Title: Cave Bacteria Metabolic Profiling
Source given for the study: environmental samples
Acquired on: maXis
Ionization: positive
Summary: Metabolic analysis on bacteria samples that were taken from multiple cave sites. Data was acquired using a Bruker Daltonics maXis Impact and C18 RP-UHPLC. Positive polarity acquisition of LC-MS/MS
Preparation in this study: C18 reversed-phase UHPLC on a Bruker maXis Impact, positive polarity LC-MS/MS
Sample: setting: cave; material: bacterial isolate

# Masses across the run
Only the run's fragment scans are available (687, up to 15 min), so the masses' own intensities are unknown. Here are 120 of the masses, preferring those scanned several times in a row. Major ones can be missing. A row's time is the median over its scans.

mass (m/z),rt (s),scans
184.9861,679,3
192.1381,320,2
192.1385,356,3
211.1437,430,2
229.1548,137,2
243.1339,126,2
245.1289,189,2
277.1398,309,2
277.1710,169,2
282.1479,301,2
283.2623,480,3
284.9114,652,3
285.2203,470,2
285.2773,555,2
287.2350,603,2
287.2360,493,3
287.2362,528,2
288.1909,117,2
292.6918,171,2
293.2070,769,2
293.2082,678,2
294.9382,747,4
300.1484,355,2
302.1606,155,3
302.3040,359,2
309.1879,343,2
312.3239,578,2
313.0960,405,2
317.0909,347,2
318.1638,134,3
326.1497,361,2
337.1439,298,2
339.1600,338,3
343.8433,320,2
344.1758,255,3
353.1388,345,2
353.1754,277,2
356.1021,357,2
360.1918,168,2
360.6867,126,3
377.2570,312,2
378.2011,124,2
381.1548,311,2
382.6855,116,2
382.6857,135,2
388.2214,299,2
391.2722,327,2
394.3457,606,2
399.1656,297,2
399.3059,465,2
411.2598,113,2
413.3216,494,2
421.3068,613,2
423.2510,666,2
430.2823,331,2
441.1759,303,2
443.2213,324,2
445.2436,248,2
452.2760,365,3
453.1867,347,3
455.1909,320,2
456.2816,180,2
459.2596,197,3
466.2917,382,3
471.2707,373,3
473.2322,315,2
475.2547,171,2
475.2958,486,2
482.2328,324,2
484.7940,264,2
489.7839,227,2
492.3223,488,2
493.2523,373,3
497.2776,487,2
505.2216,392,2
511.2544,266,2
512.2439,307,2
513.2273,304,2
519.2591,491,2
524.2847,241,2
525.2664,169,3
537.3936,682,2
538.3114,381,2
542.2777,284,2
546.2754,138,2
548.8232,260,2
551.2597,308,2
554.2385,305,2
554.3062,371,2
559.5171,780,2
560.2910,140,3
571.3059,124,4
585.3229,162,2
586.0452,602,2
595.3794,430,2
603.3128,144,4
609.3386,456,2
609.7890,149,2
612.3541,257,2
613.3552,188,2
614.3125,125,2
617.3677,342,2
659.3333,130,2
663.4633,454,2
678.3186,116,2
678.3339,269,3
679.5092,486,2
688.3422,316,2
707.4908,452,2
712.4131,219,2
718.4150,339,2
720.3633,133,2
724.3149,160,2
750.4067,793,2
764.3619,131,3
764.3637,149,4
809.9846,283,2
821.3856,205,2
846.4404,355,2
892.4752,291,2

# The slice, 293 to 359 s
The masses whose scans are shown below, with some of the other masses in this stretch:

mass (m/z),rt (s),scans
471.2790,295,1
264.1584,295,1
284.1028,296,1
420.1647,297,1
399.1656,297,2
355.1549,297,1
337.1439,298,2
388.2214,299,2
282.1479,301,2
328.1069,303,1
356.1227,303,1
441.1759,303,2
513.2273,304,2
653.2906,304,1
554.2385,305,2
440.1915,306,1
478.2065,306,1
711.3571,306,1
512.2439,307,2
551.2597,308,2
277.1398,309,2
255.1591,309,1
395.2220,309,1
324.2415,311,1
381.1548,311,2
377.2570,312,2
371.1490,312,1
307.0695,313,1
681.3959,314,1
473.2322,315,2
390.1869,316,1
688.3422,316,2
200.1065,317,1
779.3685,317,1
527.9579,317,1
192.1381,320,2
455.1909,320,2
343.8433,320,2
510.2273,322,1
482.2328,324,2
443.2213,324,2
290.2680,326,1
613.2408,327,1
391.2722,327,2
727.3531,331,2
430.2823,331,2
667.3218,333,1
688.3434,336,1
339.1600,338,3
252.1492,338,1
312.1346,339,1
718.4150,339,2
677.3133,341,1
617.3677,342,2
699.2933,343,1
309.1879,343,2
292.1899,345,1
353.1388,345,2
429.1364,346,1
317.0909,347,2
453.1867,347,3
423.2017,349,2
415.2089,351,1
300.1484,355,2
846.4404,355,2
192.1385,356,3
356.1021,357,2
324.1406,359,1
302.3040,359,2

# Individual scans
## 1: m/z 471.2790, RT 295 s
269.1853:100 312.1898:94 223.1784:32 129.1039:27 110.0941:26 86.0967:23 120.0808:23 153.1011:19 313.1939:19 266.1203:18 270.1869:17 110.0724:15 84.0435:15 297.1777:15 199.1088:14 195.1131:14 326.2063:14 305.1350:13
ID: Small ions: 129.1039 C6H13N2O+, 86.0967 C5H12N+.

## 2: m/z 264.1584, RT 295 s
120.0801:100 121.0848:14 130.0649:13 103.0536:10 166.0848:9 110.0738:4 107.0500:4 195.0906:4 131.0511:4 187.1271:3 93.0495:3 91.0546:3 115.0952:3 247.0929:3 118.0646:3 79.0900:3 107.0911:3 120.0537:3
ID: Tentatively 2-(4-methylpentanoylamino)-3-phenylpropanoic acid, CC(C)CCC(=O)NC(Cc1ccccc1)C(=O)O or a related isomer (C15H21NO3, [M+H]+).
Peaks:
  103.0536 = C8H7+
  120.0801 = C8H10N+
  130.0649 = C9H8N+
  166.0848 = C9H12NO2+

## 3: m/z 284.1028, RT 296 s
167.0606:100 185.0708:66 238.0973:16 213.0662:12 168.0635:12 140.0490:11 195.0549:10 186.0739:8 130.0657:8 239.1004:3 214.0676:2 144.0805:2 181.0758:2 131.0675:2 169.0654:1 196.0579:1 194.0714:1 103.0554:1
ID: [M+H]+ of C15H13N3O3; best candidate, uncertain: 2-(9H-pyrido[3,4-b]indole-3-carbonylamino)propanoic acid, CC(NC(=O)c1cc2c(cn1)[nH]c1ccccc12)C(=O)O.
Possible structures for C15H13N3O3 [M+H]+ (probability):
  2-(9H-pyrido[3,4-b]indole-3-carbonylamino)propanoic acid, CC(NC(=O)c1cc2c(cn1)[nH]c1ccccc12)C(=O)O, p=0.51
  CC(NC(=O)c1nccc2c1[nH]c1ccccc12)C(=O)O (in silico), p=0.08
  other, p=0.41
Peaks:
  130.0657 = C9H8N+
  140.0490 = C10H6N+
  167.0606 = C11H7N2+
  185.0708 = C11H9N2O+
  195.0549 = C12H7N2O+
  213.0662 = C12H9N2O2+
  238.0973 = C14H12N3O+

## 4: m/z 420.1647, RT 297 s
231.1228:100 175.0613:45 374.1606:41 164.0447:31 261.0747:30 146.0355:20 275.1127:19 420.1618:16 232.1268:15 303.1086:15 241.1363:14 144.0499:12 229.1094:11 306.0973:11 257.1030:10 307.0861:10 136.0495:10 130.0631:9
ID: C22H22N5O4+; most likely C22H21N5O4 as [M+H]+. No structure assigned.
Peaks:
  136.0495 = C6H6N3O+
  146.0355 = C7H4N3O+
  164.0447 = C7H6N3O2+
  175.0613 = C8H7N4O+
  229.1094 = C12H13N4O+
  231.1228 = C12H15N4O+
  241.1363 = C15H17N2O+
  257.1030 = C13H13N4O2+
  275.1127 = C13H15N4O3+
  303.1086 = C14H15N4O4+
  306.0973 = C16H12N5O2+
  374.1606 = C21H20N5O2+

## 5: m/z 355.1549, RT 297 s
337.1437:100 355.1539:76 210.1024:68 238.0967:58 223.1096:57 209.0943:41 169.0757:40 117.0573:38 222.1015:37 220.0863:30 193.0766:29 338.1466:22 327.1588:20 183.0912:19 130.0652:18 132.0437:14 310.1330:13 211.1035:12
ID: C22H19N4O+; most likely C22H18N4O as [M+H]+. No structure assigned.
Peaks:
  130.0652 = C9H8N+
  132.0437 = C8H6NO+
  169.0757 = C11H9N2+
  183.0912 = C12H11N2+
  193.0766 = C13H9N2+
  210.1024 = C13H12N3+
  220.0863 = C14H10N3+
  222.1015 = C14H12N3+
  238.0967 = C14H12N3O+
  310.1330 = C21H16N3+
  327.1588 = C21H19N4+
  337.1437 = C22H17N4+
  355.1539 = C22H19N4O+ (precursor)

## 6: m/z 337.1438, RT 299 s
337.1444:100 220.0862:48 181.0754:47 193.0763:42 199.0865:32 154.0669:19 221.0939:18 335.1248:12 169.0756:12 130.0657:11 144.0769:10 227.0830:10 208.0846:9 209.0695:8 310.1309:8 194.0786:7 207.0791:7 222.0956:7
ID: Comes out with scan 5, and the two masses fit one molecule, C22H18N4O, as [M+H]+ there and [M+H-H2O]+ here. That would make the ion C22H17N4+.
Peaks:
  130.0657 = C9H8N+
  154.0669 = C11H8N+
  169.0756 = C11H9N2+
  181.0754 = C12H9N2+
  193.0763 = C13H9N2+
  208.0846 = C13H10N3+
  220.0862 = C14H10N3+
  227.0830 = C18H11+
  310.1309 = C21H16N3+
  337.1444 = C22H17N4+ (precursor)

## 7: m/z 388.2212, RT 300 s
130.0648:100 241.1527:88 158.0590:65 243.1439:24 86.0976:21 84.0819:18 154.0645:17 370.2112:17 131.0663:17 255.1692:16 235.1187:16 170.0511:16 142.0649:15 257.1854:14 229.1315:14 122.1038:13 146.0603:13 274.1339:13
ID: Tentative composition C21H30N3O4+.
Possible structures for C21H29N3O4 [M+H]+ (probability):
  CCC(C)C(NC(=O)OC(C)(C)C)C(=O)NN=CC1=Cc2ccccc2OC1, p=0.05
  CC(C)CC(NC(=O)OC(C)(C)C)C(=O)NN=CC1=Cc2ccccc2OC1, p=0.04
  CCCC(NC(=O)Cc1c[nH]c2ccccc12)C(=O)C(CCCCN)C(=O)O, p=0.03
  other, p=0.88
Peaks:
  84.0819 = C5H10N+
  86.0976 = C5H12N+
  130.0648 = C9H8N+
  142.0649 = C10H8N+
  146.0603 = C9H8NO+
  154.0645 = C11H8N+
  158.0590 = C10H8NO+
  241.1527 = C12H21N2O3+
  255.1692 = C13H23N2O3+
  257.1854 = C13H25N2O3+
  274.1339 = C18H16N3+
  370.2112 = C21H28N3O3+

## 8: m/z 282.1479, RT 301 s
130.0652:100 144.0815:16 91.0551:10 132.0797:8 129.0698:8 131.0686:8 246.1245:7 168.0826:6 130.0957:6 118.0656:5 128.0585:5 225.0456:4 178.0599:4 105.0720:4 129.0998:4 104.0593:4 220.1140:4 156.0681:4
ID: C18H20NO2+; most likely C18H19NO2 as [M+H]+. No structure assigned.
Possible structures for C18H19NO2 [M+H]+ (probability):
  1-(1H-indol-3-yl)-4-phenylbutane-2,3-diol, OC(Cc1ccccc1)C(O)Cc1c[nH]c2ccccc12 (in silico), p=0.19
  other, p=0.81
Peaks:
  91.0551 = C7H7+
  118.0656 = C8H8N+
  129.0698 = C10H9+
  130.0652 = C9H8N+
  132.0797 = C9H10N+
  144.0815 = C10H10N+
  168.0826 = C12H10N+

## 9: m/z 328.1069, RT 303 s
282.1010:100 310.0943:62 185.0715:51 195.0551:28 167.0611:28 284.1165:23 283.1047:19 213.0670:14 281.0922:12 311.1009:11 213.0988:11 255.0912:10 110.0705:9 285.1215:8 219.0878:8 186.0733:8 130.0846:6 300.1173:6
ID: C20H14N3O2+; most likely C20H13N3O2 as [M+H]+. No structure assigned.
Possible structures for C20H13N3O2 [M+H]+ (probability):
  1-(1H-indol-3-yl)-9H-pyrido[3,4-b]indole-3-carboxylic acid, O=C(O)c1cc2c([nH]c3ccccc32)c(-c2c[nH]c3ccccc23)n1, p=0.45
  Bisindolylmaleimide, O=C1N=C(O)C(c2c[nH]c3ccccc23)=C1c1c[nH]c2ccccc12, p=0.03
  other, p=0.52
Peaks:
  167.0611 = C11H7N2+
  185.0715 = C11H9N2O+
  195.0551 = C12H7N2O+
  213.0670 = C12H9N2O2+
  255.0912 = C18H11N2+
  282.1010 = C19H12N3+
  284.1165 = C19H14N3+
  310.0943 = C20H12N3O+

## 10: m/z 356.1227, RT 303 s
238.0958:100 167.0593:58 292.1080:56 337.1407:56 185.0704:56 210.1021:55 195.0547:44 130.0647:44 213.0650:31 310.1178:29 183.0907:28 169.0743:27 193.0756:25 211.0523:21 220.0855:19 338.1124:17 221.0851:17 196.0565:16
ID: C18H18N3O5+; most likely C18H17N3O5 as [M+H]+. No structure assigned. This scan alone may not settle the call.
Possible structures for C18H17N3O5 [M+H]+ (probability):
  CC(C)C(NC(=O)c1nc(C(=O)O)cc2c1[nH]c1ccccc12)C(=O)O (in silico), p=0.17
  other, p=0.83
Peaks:
  130.0647 = C9H8N+
  167.0593 = C11H7N2+
  183.0907 = C12H11N2+
  185.0704 = C11H9N2O+
  193.0756 = C13H9N2+
  195.0547 = C12H7N2O+
  210.1021 = C13H12N3+
  213.0650 = C12H9N2O2+
  220.0855 = C14H10N3+
  238.0958 = C14H12N3O+
  292.1080 = C17H14N3O2+
  310.1178 = C17H16N3O3+
  338.1124 = C18H16N3O4+

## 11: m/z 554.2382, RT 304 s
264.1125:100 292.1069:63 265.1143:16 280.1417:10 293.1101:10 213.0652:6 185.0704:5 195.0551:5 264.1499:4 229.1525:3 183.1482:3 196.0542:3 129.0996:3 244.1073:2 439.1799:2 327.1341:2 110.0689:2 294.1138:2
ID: Tentative composition C31H32N5O5+.
Peaks:
  185.0704 = C11H9N2O+
  195.0551 = C12H7N2O+
  213.0652 = C12H9N2O2+
  264.1125 = C16H14N3O+

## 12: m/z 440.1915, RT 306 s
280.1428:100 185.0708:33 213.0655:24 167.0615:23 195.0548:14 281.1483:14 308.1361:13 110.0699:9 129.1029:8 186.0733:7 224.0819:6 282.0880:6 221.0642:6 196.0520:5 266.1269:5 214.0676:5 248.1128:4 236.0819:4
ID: C22H26N5O5+; most likely C22H25N5O5 as [M+H]+. No structure assigned.
Possible structures for C22H25N5O5 [M+H]+ (probability):
  CC(C)CC(NC(=O)c1cc2c(cn1)[nH]c1ccccc12)C(=O)NC(CC(N)=O)C(=O)O (in silico), p=0.18
  other, p=0.82
Peaks:
  110.0699 = C5H8N3+
  129.1029 = C6H13N2O+
  167.0615 = C11H7N2+
  185.0708 = C11H9N2O+
  195.0548 = C12H7N2O+
  213.0655 = C12H9N2O2+
  224.0819 = C13H10N3O+
  248.1128 = C11H14N5O2+
  282.0880 = C15H12N3O3+

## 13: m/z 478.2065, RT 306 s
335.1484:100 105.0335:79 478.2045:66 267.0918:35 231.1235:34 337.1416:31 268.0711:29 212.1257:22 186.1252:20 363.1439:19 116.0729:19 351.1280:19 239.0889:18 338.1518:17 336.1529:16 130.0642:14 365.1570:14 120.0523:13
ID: Unknown.

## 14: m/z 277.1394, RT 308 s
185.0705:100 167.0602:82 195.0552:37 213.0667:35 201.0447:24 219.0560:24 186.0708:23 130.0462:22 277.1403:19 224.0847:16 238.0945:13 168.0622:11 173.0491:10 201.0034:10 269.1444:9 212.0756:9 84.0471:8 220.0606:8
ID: Tentative composition C14H22NaO4+. Another ion of the same compound would help confirm this. Much of the strong signal is not assigned to this ion.

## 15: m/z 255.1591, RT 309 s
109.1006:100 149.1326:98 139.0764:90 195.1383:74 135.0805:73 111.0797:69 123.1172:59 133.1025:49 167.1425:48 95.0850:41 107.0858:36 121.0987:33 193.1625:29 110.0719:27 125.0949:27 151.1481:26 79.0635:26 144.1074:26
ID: The ion is C14H23O4+.
Peaks:
  95.0850 = C7H11+
  107.0858 = C8H11+
  109.1006 = C8H13+
  111.0797 = C7H11O+
  123.1172 = C9H15+
  125.0949 = C8H13O+
  133.1025 = C10H13+
  135.0805 = C9H11O+
  139.0764 = C8H11O2+
  149.1326 = C11H17+
  151.1481 = C11H19+
  167.1425 = C11H19O+
  195.1383 = C12H19O2+

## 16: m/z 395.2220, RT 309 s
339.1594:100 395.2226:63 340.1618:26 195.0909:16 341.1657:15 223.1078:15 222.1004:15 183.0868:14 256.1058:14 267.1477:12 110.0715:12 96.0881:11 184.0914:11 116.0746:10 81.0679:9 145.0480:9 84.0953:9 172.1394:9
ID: Losses from the precursor: C4H8 to 339.1594.

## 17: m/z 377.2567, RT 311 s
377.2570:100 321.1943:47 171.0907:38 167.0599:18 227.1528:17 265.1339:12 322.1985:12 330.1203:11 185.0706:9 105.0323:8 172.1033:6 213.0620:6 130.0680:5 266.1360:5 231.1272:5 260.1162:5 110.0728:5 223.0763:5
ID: Losses from the precursor: C4H8 to 321.1943.

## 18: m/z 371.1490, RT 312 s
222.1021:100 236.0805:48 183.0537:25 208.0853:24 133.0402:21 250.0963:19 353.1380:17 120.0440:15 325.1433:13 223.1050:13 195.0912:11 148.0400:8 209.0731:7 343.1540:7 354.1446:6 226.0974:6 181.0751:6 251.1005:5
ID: Losses from the precursor: H2O to 353.1380, CH2O2 to 325.1433. Formula candidates: C16H23N2O8+, score 0.17.

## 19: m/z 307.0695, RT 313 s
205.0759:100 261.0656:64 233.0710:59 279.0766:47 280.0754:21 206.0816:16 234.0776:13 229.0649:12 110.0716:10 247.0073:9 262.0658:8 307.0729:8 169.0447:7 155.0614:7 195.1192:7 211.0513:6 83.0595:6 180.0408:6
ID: C17H11N2O4+; most likely C17H10N2O4 as [M+H]+. No structure assigned.
Possible structures for C17H10N2O4 [M+H]+ (probability):
  O=C(O)c1cc2c([nH]c3ccccc32)c(C(=O)c2ccco2)n1 (in silico), p=0.14
  O=Cc1ccc(-c2nc(C(=O)O)cc3c2[nH]c2ccccc23)o1 (in silico), p=0.03
  other, p=0.83
Peaks:
  155.0614 = C10H7N2+
  205.0759 = C14H9N2+
  211.0513 = C12H7N2O2+
  233.0710 = C15H9N2O+
  261.0656 = C16H9N2O2+
  279.0766 = C16H11N2O3+
  307.0729 = C17H11N2O4+ (precursor)

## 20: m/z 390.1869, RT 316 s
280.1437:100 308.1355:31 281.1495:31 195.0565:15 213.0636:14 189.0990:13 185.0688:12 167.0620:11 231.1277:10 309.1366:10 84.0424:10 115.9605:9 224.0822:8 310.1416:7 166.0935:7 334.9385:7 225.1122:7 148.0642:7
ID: Formula candidates: C16H28N3O8+, score 0.11.

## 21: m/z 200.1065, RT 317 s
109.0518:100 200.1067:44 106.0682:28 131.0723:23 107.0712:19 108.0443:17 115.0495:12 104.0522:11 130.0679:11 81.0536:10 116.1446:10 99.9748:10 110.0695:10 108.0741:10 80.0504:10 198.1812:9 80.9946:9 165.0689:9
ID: C13H14NO+; most likely C13H13NO as [M+H]+. No structure assigned.
Possible structures for C13H13NO [M+H]+ (probability):
  p-(p-Toluidino)phenol, Cc1ccc(Nc2ccc(O)cc2)cc1, p=0.41
  3-(4-methylanilino)phenol, Cc1ccc(Nc2cccc(O)c2)cc1, p=0.04
  other, p=0.55
Peaks:
  80.0504 = C5H6N+
  108.0443 = C6H6NO+
  165.0689 = C13H9+
  200.1067 = C13H14NO+ (precursor)

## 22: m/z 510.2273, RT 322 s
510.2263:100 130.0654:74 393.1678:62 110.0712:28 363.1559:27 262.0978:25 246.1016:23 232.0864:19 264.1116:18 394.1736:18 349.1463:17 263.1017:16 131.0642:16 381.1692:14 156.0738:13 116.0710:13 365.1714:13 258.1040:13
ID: Small ions: 116.0710 C5H10NO2+.

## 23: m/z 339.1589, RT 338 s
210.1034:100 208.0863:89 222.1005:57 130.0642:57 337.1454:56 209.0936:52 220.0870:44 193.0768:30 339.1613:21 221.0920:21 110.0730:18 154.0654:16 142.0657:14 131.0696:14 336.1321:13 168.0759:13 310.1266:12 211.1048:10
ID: C22H19N4+; most likely C22H18N4 as [M+H]+. No structure assigned.
Possible structures for C22H18N4 [M+H]+ (probability):
  2,5-bis(3-indolylmethyl)pyrazine, c1ccc2c(Cc3cnc(Cc4c[nH]c5ccccc45)cn3)c[nH]c2c1, p=0.16
  other, p=0.84
Peaks:
  110.0730 = C5H8N3+
  130.0642 = C9H8N+
  142.0657 = C10H8N+
  154.0654 = C11H8N+
  193.0768 = C13H9N2+
  208.0863 = C13H10N3+
  210.1034 = C13H12N3+
  220.0870 = C14H10N3+
  222.1005 = C14H12N3+
  339.1613 = C22H19N4+ (precursor)

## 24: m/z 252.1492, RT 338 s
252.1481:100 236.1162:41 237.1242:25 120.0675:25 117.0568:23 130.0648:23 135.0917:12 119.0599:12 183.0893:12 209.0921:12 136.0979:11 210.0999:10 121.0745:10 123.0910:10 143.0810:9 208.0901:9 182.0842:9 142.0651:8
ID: C16H18N3+; most likely C16H17N3 as [M+H]+. No structure assigned.
Possible structures for C16H17N3 [M+H]+ (probability):
  3-[(5-propan-2-ylpyrazin-2-yl)methyl]-1H-indole, CC(C)c1cnc(Cc2c[nH]c3ccccc23)cn1, p=0.15
  Besipirdine, CCCN(c1ccncc1)n1ccc2ccccc21, p=0.08
  other, p=0.77
Peaks:
  119.0599 = C7H7N2+
  121.0745 = C7H9N2+
  123.0910 = C7H11N2+
  130.0648 = C9H8N+
  135.0917 = C8H11N2+
  142.0651 = C10H8N+
  236.1162 = C15H14N3+
  252.1481 = C16H18N3+ (precursor)

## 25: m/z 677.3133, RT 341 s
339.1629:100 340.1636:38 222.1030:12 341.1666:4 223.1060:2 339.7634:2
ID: Comes out with scan 23, and the two masses fit one molecule, C22H18N4, as [M+H]+ there and [2M+H]+ here. Tentatively 2,5-bis(3-indolylmethyl)pyrazine, c1ccc2c(Cc3cnc(Cc4c[nH]c5ccccc45)cn3)c[nH]c2c1 or a related isomer (C22H18N4, [2M+H]+). Another ion of the same compound would help confirm this.
Peaks:
  222.1030 = C14H12N3+
  339.1629 = C22H19N4+

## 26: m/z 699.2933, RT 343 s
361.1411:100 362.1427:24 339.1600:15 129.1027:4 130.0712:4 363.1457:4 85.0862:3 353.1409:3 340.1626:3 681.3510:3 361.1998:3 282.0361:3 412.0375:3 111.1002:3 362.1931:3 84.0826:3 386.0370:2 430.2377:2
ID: Elutes with scan 25, and the two masses fit one molecule, C22H18N4, as [2M+H]+ there and [2M+Na]+ here. The ion is then C44H36N8Na+.

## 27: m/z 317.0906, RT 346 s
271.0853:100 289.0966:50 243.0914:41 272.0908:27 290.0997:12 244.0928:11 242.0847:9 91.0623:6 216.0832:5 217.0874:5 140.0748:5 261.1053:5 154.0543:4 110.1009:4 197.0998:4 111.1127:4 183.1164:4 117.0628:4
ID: C19H13N2O3+; most likely C19H12N2O3 as [M+H]+. No structure assigned.
Possible structures for C19H12N2O3 [M+H]+ (probability):
  1-benzoyl-9H-pyrido[3,4-b]indole-3-carboxylic acid, O=C(O)c1cc2c([nH]c3ccccc32)c(C(=O)c2ccccc2)n1, p=0.16
  other, p=0.84
Peaks:
  216.0832 = C16H10N+
  243.0914 = C17H11N2+
  261.1053 = C17H13N2O+
  271.0853 = C18H11N2O+
  289.0966 = C18H13N2O2+

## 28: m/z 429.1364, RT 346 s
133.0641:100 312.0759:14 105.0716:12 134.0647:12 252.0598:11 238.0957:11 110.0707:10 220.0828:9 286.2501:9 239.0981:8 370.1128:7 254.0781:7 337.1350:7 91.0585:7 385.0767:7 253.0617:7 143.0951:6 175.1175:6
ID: Formula candidates: C19H26KN4O3S+, score 0.72. If right, neutral C19H26N4O3S, [M+K]+. If C19H26KN4O3S+: fragments: 385.0767 C16H18KN4O3S+, 220.0828 C9H15KN3O+, 175.1175 C6H15N4O2+, 133.0641 C9H9O+, 110.0707 C5H8N3+, 91.0585 C4H11S+.

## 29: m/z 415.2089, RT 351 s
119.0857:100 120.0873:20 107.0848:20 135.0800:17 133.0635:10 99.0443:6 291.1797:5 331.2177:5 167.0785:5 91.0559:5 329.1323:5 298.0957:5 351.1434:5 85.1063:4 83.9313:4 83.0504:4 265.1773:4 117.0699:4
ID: Tentative composition C24H31O6+.
Peaks:
  91.0559 = C7H7+
  99.0443 = C5H7O2+
  107.0848 = C8H11+
  119.0857 = C9H11+
  133.0635 = C9H9O+
  135.0800 = C9H11O+

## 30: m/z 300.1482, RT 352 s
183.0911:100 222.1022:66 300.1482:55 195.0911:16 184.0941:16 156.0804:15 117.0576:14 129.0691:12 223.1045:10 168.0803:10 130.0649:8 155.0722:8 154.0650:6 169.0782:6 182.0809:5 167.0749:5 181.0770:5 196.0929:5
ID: C20H18N3+; most likely C20H17N3 as [M+H]+. No structure assigned.
Possible structures for C20H17N3 [M+H]+ (probability):
  c1ccc(Cc2cnc(Cc3c[nH]c4ccccc34)cn2)cc1 (in silico), p=0.22
  other, p=0.78
Peaks:
  129.0691 = C10H9+
  130.0649 = C9H8N+
  154.0650 = C11H8N+
  156.0804 = C11H10N+
  168.0803 = C12H10N+
  181.0770 = C12H9N2+
  183.0911 = C12H11N2+
  195.0911 = C13H11N2+
  222.1022 = C14H12N3+
  300.1482 = C20H18N3+ (precursor)

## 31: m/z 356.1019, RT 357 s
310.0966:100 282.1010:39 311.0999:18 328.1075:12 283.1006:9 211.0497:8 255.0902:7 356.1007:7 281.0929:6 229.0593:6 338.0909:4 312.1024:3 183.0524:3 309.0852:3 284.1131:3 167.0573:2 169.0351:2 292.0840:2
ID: C21H14N3O3+; most likely C21H13N3O3 as [M+H]+. No structure assigned.
Possible structures for C21H13N3O3 [M+H]+ (probability):
  Pityriacitrin B, O=C(O)c1cc2c([nH]c3ccccc32)c(C(=O)c2c[nH]c3ccccc23)n1, p=0.43
  O=C(O)c1cc2c([nH]c3ccccc32)c(=O)c(-c2c[nH]c3ccccc23)n1, p=0.10
  other, p=0.47
Peaks:
  211.0497 = C12H7N2O2+
  229.0593 = C12H9N2O3+
  255.0902 = C18H11N2+
  282.1010 = C19H12N3+
  310.0966 = C20H12N3O+
  328.1075 = C20H14N3O2+
  356.1007 = C21H14N3O3+ (precursor)

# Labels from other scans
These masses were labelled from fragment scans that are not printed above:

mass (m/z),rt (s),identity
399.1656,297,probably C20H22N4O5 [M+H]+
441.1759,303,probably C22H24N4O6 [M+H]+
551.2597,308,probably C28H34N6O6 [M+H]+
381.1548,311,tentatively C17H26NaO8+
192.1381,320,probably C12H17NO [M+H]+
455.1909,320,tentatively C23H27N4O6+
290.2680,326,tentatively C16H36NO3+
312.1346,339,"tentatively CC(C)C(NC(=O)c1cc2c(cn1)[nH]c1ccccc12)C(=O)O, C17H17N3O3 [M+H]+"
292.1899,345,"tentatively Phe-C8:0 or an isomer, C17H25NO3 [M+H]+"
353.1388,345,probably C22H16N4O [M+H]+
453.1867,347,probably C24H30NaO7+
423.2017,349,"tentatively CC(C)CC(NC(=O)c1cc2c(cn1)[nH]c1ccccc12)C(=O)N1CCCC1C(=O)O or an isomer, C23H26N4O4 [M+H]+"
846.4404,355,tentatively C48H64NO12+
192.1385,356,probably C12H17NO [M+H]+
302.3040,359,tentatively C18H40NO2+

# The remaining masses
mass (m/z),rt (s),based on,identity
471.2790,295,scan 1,unknown
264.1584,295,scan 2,"tentatively 2-(4-methylpentanoylamino)-3-phenylpropanoic acid or an isomer, C15H21NO3 [M+H]+"
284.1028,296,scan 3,"tentatively 2-(9H-pyrido[3,4-b]indole-3-carbonylamino)propanoic acid, C15H13N3O3 [M+H]+"
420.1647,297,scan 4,probably C22H21N5O4 [M+H]+
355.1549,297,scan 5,probably C22H18N4O [M+H]+
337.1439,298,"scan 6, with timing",probably [M+H-H2O]+ of the molecule that gives 355.1549 (C22H18N4O)
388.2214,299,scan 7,tentatively C21H30N3O4+
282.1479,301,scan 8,probably C18H19NO2 [M+H]+
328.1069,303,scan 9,probably C20H13N3O2 [M+H]+
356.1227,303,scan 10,probably C18H17N3O5 [M+H]+
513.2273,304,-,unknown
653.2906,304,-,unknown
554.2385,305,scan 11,tentatively C31H32N5O5+
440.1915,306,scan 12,probably C22H25N5O5 [M+H]+
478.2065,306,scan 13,unknown
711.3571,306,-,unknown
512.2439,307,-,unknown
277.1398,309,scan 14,tentatively C14H22NaO4+ (the spectrum may be mixed)
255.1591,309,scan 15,C14H23O4+
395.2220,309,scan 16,unknown
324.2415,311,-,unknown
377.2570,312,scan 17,unknown
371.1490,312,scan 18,unknown
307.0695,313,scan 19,probably C17H10N2O4 [M+H]+
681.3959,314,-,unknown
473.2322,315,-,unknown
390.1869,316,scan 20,unknown
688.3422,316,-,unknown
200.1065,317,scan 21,probably C13H13NO [M+H]+
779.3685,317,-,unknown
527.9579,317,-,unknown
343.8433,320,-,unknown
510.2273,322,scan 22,unknown
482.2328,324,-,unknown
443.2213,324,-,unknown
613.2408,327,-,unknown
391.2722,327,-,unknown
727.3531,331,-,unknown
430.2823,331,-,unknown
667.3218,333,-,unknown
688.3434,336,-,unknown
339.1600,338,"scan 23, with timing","probably [M+H]+ of the molecule that gives 677.3133 (tentatively 2,5-bis(3-indolylmethyl)pyrazine or an isomer)"
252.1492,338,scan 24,probably C16H17N3 [M+H]+
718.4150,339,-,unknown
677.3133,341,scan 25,"tentatively 2,5-bis(3-indolylmethyl)pyrazine or an isomer, C22H18N4 [2M+H]+"
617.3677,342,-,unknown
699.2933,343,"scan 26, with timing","probably [2M+Na]+ of the molecule that gives 677.3133 (tentatively 2,5-bis(3-indolylmethyl)pyrazine or an isomer)"
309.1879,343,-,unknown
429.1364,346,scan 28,unknown
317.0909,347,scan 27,probably C19H12N2O3 [M+H]+
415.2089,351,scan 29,tentatively C24H31O6+
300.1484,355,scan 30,probably C20H17N3 [M+H]+
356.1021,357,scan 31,probably C21H13N3O3 [M+H]+
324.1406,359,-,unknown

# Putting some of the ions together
- At 297 s, 2 masses probably come from one molecule, C22H18N4O: 355.1549 [M+H]+ and 337.1439 [M+H-H2O]+.
- At 341 s, 3 masses probably come from one molecule, tentatively 2,5-bis(3-indolylmethyl)pyrazine or an isomer (C22H18N4): 677.3133 [2M+H]+, 339.1600 [M+H]+ and 699.2933 [2M+Na]+.